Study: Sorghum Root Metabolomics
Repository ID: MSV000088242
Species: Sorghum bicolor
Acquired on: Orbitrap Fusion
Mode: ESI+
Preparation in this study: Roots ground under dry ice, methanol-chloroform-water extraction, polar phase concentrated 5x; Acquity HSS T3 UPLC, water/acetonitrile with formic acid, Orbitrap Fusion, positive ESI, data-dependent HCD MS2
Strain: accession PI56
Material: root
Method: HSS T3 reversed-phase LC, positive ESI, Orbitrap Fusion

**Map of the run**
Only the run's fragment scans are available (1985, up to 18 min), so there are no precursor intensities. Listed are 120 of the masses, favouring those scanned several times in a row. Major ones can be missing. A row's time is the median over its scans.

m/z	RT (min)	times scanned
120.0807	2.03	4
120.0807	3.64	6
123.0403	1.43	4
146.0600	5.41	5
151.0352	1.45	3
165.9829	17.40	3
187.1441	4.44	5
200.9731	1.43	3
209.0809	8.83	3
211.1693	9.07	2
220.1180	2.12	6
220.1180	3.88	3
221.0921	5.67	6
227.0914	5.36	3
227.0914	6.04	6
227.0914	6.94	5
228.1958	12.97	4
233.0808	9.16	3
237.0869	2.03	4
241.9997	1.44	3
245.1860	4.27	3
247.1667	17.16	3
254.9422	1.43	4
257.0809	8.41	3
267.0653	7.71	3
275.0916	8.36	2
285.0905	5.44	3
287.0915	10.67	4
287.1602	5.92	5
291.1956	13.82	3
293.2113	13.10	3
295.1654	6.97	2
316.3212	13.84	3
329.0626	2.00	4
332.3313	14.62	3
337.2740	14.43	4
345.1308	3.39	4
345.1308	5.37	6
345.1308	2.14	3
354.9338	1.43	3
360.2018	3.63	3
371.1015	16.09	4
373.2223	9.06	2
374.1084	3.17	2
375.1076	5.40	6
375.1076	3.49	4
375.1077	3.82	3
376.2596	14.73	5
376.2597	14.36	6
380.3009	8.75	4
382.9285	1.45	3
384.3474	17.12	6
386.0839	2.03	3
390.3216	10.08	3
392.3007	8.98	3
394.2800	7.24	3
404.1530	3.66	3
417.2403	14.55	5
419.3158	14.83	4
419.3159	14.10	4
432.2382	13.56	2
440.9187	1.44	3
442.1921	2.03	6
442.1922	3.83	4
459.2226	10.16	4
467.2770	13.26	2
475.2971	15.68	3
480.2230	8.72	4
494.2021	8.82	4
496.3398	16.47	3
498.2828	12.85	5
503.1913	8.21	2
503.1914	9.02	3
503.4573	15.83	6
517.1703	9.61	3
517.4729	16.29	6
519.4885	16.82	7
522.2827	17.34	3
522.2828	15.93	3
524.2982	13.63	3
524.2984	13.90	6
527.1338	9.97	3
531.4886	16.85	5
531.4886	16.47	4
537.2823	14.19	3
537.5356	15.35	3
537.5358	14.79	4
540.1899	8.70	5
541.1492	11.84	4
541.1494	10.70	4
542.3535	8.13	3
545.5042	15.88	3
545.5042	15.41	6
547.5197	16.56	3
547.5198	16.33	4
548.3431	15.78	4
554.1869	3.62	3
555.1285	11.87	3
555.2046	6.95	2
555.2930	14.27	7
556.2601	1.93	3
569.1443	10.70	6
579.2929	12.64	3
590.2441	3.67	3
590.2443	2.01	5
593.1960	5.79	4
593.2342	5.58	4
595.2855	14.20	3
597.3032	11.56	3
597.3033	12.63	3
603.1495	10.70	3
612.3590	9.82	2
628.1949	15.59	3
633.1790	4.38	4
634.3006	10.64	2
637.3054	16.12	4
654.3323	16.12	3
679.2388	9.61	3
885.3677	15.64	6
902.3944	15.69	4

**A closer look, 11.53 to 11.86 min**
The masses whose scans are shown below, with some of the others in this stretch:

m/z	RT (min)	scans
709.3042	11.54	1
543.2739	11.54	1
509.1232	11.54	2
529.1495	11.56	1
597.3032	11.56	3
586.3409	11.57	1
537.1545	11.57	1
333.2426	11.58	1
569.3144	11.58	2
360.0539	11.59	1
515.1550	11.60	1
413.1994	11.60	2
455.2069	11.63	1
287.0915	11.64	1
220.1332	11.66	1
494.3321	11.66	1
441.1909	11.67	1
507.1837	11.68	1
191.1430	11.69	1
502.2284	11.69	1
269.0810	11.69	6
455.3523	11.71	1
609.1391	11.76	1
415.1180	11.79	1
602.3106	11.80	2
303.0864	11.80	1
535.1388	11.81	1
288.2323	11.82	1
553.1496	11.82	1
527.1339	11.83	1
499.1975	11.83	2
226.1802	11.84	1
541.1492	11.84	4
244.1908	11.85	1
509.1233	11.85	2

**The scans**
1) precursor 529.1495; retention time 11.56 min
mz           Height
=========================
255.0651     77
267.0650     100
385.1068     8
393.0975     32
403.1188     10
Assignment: Likely formula C30H24O9 ([M+H]+, ion C30H25O9+).
Structure candidates for C30H24O9 [M+H]+, most likely first: 0.26 Mahuannin D, Oc1ccc(C2Oc3c(c(O)cc4c3C3CC(c5ccc(O)cc5)(Oc5cc(O)cc(O)c53)O4)CC2O)cc1 | 0.06 Oc1ccc(C2Oc3c(cc(O)c4c3C3CC(c5ccc(O)cc5)(Oc5cc(O)cc(O)c53)O4)CC2O)cc1 (in silico) | 0.68 other
Fragment ions: 255.0651 C15H11O4+ | 267.0650 C16H11O4+ | 385.1068 C24H17O5+ (C6H8O4 lost)

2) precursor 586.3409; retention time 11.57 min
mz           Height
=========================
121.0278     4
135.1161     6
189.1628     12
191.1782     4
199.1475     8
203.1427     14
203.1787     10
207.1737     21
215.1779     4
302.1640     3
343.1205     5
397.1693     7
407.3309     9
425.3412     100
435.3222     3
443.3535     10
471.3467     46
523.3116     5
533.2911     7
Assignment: Likely formula C30H48O8S ([M+NH4]+, ion C30H52NO8S+). Likely class: Prenol lipids.
Fragment ions: 135.1161 C10H15+ | 189.1628 C14H21+ | 191.1782 C14H23+ | 199.1475 C15H19+ | 203.1427 C14H19O+ | 203.1787 C15H23+ | 207.1737 C14H23O+ | 343.1205 C16H23O6S+ | 407.3309 C29H43O+ | 425.3412 C29H45O2+ | 533.2911 C30H45O6S+ (2 H2O + NH3 lost)

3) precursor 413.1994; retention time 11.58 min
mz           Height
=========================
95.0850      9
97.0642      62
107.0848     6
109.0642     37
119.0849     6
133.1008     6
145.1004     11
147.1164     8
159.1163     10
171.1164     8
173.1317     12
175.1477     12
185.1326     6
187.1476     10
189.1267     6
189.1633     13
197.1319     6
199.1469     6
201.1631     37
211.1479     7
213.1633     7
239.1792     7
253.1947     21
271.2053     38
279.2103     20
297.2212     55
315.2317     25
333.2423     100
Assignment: Likely formula C21H32O6S ([M+H]+, ion C21H33O6S+). Likely class: Steroids and steroid derivatives.
Fragment ions: 95.0850 C7H11+ | 97.0642 C6H9O+ | 107.0848 C8H11+ | 109.0642 C7H9O+ | 119.0849 C9H11+ | 133.1008 C10H13+ | 145.1004 C11H13+ | 147.1164 C11H15+ | 159.1163 C12H15+ | 171.1164 C13H15+ | 173.1317 C13H17+ | 175.1477 C13H19+ | 185.1326 C14H17+ | 187.1476 C14H19+ | 189.1267 C13H17O+ | 189.1633 C14H21+ | 197.1319 C15H17+ | 199.1469 C15H19+ | 201.1631 C15H21+ | 211.1479 C16H19+ | 213.1633 C16H21+ | 239.1792 C18H23+ | 253.1947 C19H25+ | 271.2053 C19H27O+ (C2H6O5S lost) | 315.2317 C21H31O2+ (H2O4S lost) | 333.2423 C21H33O3+ (SO3 lost)

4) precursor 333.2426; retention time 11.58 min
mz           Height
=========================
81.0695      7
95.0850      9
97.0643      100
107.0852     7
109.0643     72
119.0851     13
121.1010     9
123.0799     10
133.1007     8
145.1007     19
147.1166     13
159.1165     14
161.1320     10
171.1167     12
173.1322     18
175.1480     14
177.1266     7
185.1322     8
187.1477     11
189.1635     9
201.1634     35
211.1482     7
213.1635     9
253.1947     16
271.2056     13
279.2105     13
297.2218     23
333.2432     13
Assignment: Level 3: related to the [M+H]+ ion of 17alpha-hydroxyprogesterone, CC(=O)C1(O)CCC2C3CC=C4CC(=O)CCC4(C)C3CCC21C, with +H2 (+2.0157 Da). So [M+H]+ of C21H32O3. Probably two more hydrogens (a reduced form); the site is not known. Treat the relationship as a lead only.
Fragment ions: 81.0695 C6H9+ | 95.0850 C7H11+ | 97.0643 C6H9O+ | 107.0852 C8H11+ | 109.0643 C7H9O+ | 119.0851 C9H11+ | 121.1010 C9H13+ | 123.0799 C8H11O+ | 133.1007 C10H13+ | 145.1007 C11H13+ (C10H20O3 lost) | 147.1166 C11H15+ (C10H18O3 lost) | 159.1165 C12H15+ (C9H18O3 lost) | 161.1320 C12H17+ (C9H16O3 lost) | 171.1167 C13H15+ (C8H18O3 lost) | 173.1322 C13H17+ (C8H16O3 lost) | 175.1480 C13H19+ (C8H14O3 lost) | 177.1266 C12H17O+ (C9H16O2 lost) | 185.1322 C14H17+ (C7H16O3 lost) | 187.1477 C14H19+ (C7H14O3 lost) | 189.1635 C14H21+ (C7H12O3 lost) | 201.1634 C15H21+ (C6H12O3 lost) | 213.1635 C16H21+ (C5H12O3 lost) | 253.1947 C19H25+ | 271.2056 C19H27O+ (C2H6O2 lost) | 279.2105 C21H27+ (3 H2O lost) | 333.2432 precursor

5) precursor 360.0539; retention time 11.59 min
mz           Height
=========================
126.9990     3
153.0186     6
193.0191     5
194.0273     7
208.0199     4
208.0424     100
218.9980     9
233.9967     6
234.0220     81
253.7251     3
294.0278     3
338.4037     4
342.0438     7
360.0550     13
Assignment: Likely formula C17H13NO6S ([M+H]+, ion C17H14NO6S+).
Fragment ions: 153.0186 C7H5O4+ | 194.0273 C9H8NO2S+ (C8H6O4 lost) | 208.0424 C10H10NO2S+ (C7H4O4 lost) | 234.0220 C11H8NO3S+ (C6H6O3 lost) | 360.0550 precursor

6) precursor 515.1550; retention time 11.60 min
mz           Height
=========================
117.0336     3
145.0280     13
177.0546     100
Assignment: Ion formula probably C26H27O11+. Likely class: Cinnamic acids and derivatives.
Fragment ions: 145.0280 C9H5O2+ | 177.0546 C10H9O3+

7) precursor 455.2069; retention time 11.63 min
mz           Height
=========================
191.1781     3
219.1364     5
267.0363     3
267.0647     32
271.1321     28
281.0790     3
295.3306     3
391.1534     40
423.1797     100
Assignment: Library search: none. Tentative formulas, best first: C26H31O7+, score 0.89. The first would be C26H30O7 as [M+H]+. Assuming C26H31O7+: peaks explained: 423.1797 C25H27O6+, 391.1534 C24H23O5+, 271.1321 C17H19O3+, 267.0647 C16H11O4+, 219.1364 C14H19O2+. Mass differences fit CH4O to 423.1797.

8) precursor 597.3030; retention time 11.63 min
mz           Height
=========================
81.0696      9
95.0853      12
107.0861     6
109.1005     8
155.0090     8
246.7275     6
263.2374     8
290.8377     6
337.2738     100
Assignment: Ion formula C27H50O12P+; adduct and structure open.

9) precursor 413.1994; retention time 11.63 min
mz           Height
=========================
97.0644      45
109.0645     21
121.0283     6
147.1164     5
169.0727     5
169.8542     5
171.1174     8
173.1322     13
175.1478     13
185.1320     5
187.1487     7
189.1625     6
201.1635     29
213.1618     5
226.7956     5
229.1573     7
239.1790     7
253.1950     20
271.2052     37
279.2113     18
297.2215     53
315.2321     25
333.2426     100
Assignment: Likely formula C21H32O6S ([M+H]+, ion C21H33O6S+).

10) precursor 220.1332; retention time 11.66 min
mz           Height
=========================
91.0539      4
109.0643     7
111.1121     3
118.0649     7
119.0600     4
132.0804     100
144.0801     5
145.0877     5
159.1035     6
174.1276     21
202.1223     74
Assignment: Likely formula C13H17NO2 ([M+H]+, ion C13H18NO2+).
Fragment ions: 109.0643 C7H9O+ (C6H9NO lost) | 118.0649 C8H8N+ (C5H10O2 lost) | 132.0804 C9H10N+ (C4H8O2 lost) | 144.0801 C10H10N+ (C3H8O2 lost) | 174.1276 C12H16N+ (CH2O2 lost) | 202.1223 C13H16NO+ (H2O lost)

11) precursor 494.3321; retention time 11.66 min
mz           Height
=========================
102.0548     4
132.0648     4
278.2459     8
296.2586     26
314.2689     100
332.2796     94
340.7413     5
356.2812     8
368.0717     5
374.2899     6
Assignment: Likely formula C24H47NO9 ([M+H]+, ion C24H48NO9+).
Fragment ions: 102.0548 C4H8NO2+ | 132.0648 C5H10NO3+ | 314.2689 C18H36NO3+ (C6H12O6 lost) | 332.2796 C18H38NO4+ (C6H10O5 lost) | 374.2899 C20H40NO5+ (C4H8O4 lost)

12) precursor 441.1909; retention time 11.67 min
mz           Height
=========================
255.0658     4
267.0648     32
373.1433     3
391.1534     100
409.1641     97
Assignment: Likely formula C25H28O7 ([M+H]+, ion C25H29O7+).
Fragment ions: 267.0648 C16H11O4+ (C9H18O3 lost) | 391.1534 C24H23O5+ | 409.1641 C24H25O6+ (CH4O lost)

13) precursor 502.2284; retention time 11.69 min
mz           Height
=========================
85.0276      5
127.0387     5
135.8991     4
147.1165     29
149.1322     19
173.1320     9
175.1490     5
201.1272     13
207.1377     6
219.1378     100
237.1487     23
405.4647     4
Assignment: Likely formula C23H32O11 ([M+NH4]+, ion C23H36NO11+).
Fragment ions: 85.0276 C4H5O2+ | 127.0387 C6H7O3+ | 147.1165 C11H15+ | 149.1322 C11H17+ | 173.1320 C13H17+ | 201.1272 C14H17O+ | 207.1377 C13H19O2+ | 219.1378 C14H19O2+ | 237.1487 C14H21O3+

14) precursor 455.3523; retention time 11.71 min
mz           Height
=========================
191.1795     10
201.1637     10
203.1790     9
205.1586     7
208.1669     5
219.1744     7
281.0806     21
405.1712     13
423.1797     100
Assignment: Likely formula C30H46O3 ([M+H]+, ion C30H47O3+). Much of the strong signal is not assigned to this ion.

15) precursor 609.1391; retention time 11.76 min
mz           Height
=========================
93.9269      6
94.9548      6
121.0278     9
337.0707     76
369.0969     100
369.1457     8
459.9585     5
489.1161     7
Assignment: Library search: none. Tentative formulas, best first: C34H25O11+, score 0.56. The first would be C34H24O11 as [M+H]+. Assuming C34H25O11+: assigned product ions: 489.1161 C27H21O9+, 369.0969 C20H17O7+, 337.0707 C19H13O6+, 121.0278 C7H5O2+.

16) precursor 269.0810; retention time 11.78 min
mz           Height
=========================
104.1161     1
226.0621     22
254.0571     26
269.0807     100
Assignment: Likely formula C16H12O4 ([M+H]+, ion C16H13O4+).
Structure candidates for C16H12O4 [M+H]+, most likely first: 0.27 Tectochrysin, COc1cc(O)c2c(=O)cc(-c3ccccc3)oc2c1 | 0.73 other
Fragment ions: 226.0621 C14H10O3+• | 254.0571 C15H10O4+• | 269.0807 precursor

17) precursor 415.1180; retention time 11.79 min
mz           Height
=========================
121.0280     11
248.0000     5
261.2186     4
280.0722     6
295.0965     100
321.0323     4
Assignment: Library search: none. No confident formula.

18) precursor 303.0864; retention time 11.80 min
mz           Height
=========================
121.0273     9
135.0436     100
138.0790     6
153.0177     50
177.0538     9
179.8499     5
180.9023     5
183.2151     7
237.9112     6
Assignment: Likely formula C16H14O6 ([M+H]+, ion C16H15O6+).
Fragment ions: 121.0273 C7H5O2+ (C9H10O4 lost) | 135.0436 C8H7O2+ (C8H8O4 lost) | 153.0177 C7H5O4+ (C9H10O2 lost) | 177.0538 C10H9O3+ (C6H6O3 lost)

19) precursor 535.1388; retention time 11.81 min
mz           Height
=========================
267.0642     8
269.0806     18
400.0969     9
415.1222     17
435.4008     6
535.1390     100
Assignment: Ion formula probably C32H23O8+. Another ion of the same compound would help confirm this.

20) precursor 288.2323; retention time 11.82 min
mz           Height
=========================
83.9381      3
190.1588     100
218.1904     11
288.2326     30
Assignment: Likely formula C19H29NO ([M+H]+, ion C19H30NO+).
Fragment ions: 190.1588 C13H20N+ (C6H10O lost) | 218.1904 C15H24N+ (C4H6O lost) | 288.2326 precursor

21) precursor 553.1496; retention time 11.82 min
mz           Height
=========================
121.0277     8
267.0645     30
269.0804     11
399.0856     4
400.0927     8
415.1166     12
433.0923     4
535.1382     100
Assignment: Ion formula probably C32H25O9+.
Fragment ions: 121.0277 C7H5O2+ | 267.0645 C16H11O4+ | 269.0804 C16H13O4+ | 399.0856 C24H15O6+ (C8H10O3 lost) | 415.1166 C25H19O6+ (C7H6O3 lost) | 535.1382 C32H23O8+ (H2O lost)

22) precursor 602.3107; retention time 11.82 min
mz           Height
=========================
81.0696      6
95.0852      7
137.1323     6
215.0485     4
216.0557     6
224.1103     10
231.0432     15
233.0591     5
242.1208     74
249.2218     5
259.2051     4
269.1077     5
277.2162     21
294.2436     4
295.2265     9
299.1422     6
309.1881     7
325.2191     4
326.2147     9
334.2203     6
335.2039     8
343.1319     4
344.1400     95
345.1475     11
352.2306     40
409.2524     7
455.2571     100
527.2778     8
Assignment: Ion formula probably C28H48N3O9S+. The call may need more than this one scan.
Fragment ions: 81.0696 C6H9+ | 95.0852 C7H11+ | 137.1323 C10H17+ | 224.1103 C12H18NOS+ | 242.1208 C12H20NO2S+ | 277.2162 C18H29O2+ | 295.2265 C18H31O3+ | 309.1881 C18H29O2S+ | 326.2147 C18H32NO2S+ | 343.1319 C15H23N2O5S+ | 344.1400 C15H24N2O5S+• | 345.1475 C15H25N2O5S+ | 409.2524 C18H37N2O8+ (C10H11NOS lost) | 455.2571 C23H39N2O5S+ (C5H9NO4 lost) | 527.2778 C26H43N2O7S+ (C2H5NO2 lost)

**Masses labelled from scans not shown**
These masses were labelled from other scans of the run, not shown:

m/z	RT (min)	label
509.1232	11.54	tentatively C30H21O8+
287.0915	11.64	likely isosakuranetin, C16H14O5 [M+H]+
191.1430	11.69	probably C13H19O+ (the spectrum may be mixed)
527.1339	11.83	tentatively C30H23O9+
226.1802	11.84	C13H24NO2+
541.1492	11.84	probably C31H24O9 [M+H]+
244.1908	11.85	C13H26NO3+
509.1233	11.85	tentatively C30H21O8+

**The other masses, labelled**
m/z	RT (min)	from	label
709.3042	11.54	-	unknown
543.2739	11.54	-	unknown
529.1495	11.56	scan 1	probably C30H24O9 [M+H]+
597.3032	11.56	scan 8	probably C27H50O12P+
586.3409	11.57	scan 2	probably C30H48O8S [M+NH4]+
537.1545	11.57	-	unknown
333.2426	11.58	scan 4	probably C21H32O3 [M+H]+
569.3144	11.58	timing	probably [M+H]+ of the molecule that gives 586.3409 (C30H48O8S)
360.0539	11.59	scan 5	probably C17H13NO6S [M+H]+
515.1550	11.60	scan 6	tentatively C26H27O11+
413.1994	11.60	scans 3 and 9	probably C21H32O6S [M+H]+
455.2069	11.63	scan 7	unknown
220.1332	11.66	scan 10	probably C13H17NO2 [M+H]+
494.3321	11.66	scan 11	probably C24H47NO9 [M+H]+
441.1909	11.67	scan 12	probably C25H28O7 [M+H]+
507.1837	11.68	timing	probably [M+Na]+ of the molecule that gives 502.2284 (C23H32O11)
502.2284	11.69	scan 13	probably C23H32O11 [M+NH4]+
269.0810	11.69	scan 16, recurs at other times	probably C16H12O4 [M+H]+ (perhaps background, or a peak's tail)
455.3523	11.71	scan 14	probably C30H46O3 [M+H]+ (the spectrum may be mixed)
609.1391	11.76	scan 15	unknown
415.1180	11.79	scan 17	unknown
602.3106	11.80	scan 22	tentatively C28H48N3O9S+
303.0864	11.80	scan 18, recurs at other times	probably C16H14O6 [M+H]+ (perhaps background, or a peak's tail)
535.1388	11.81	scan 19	tentatively C32H23O8+
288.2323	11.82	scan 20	probably C19H29NO [M+H]+
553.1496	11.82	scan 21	tentatively C32H25O9+
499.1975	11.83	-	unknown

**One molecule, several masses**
- At 11.57 min, 2 masses probably come from one molecule, C30H48O8S: 586.3409 [M+NH4]+ and 569.3144 [M+H]+.
- At 11.69 min, 2 masses probably come from one molecule, C23H32O11: 502.2284 [M+NH4]+ and 507.1837 [M+Na]+.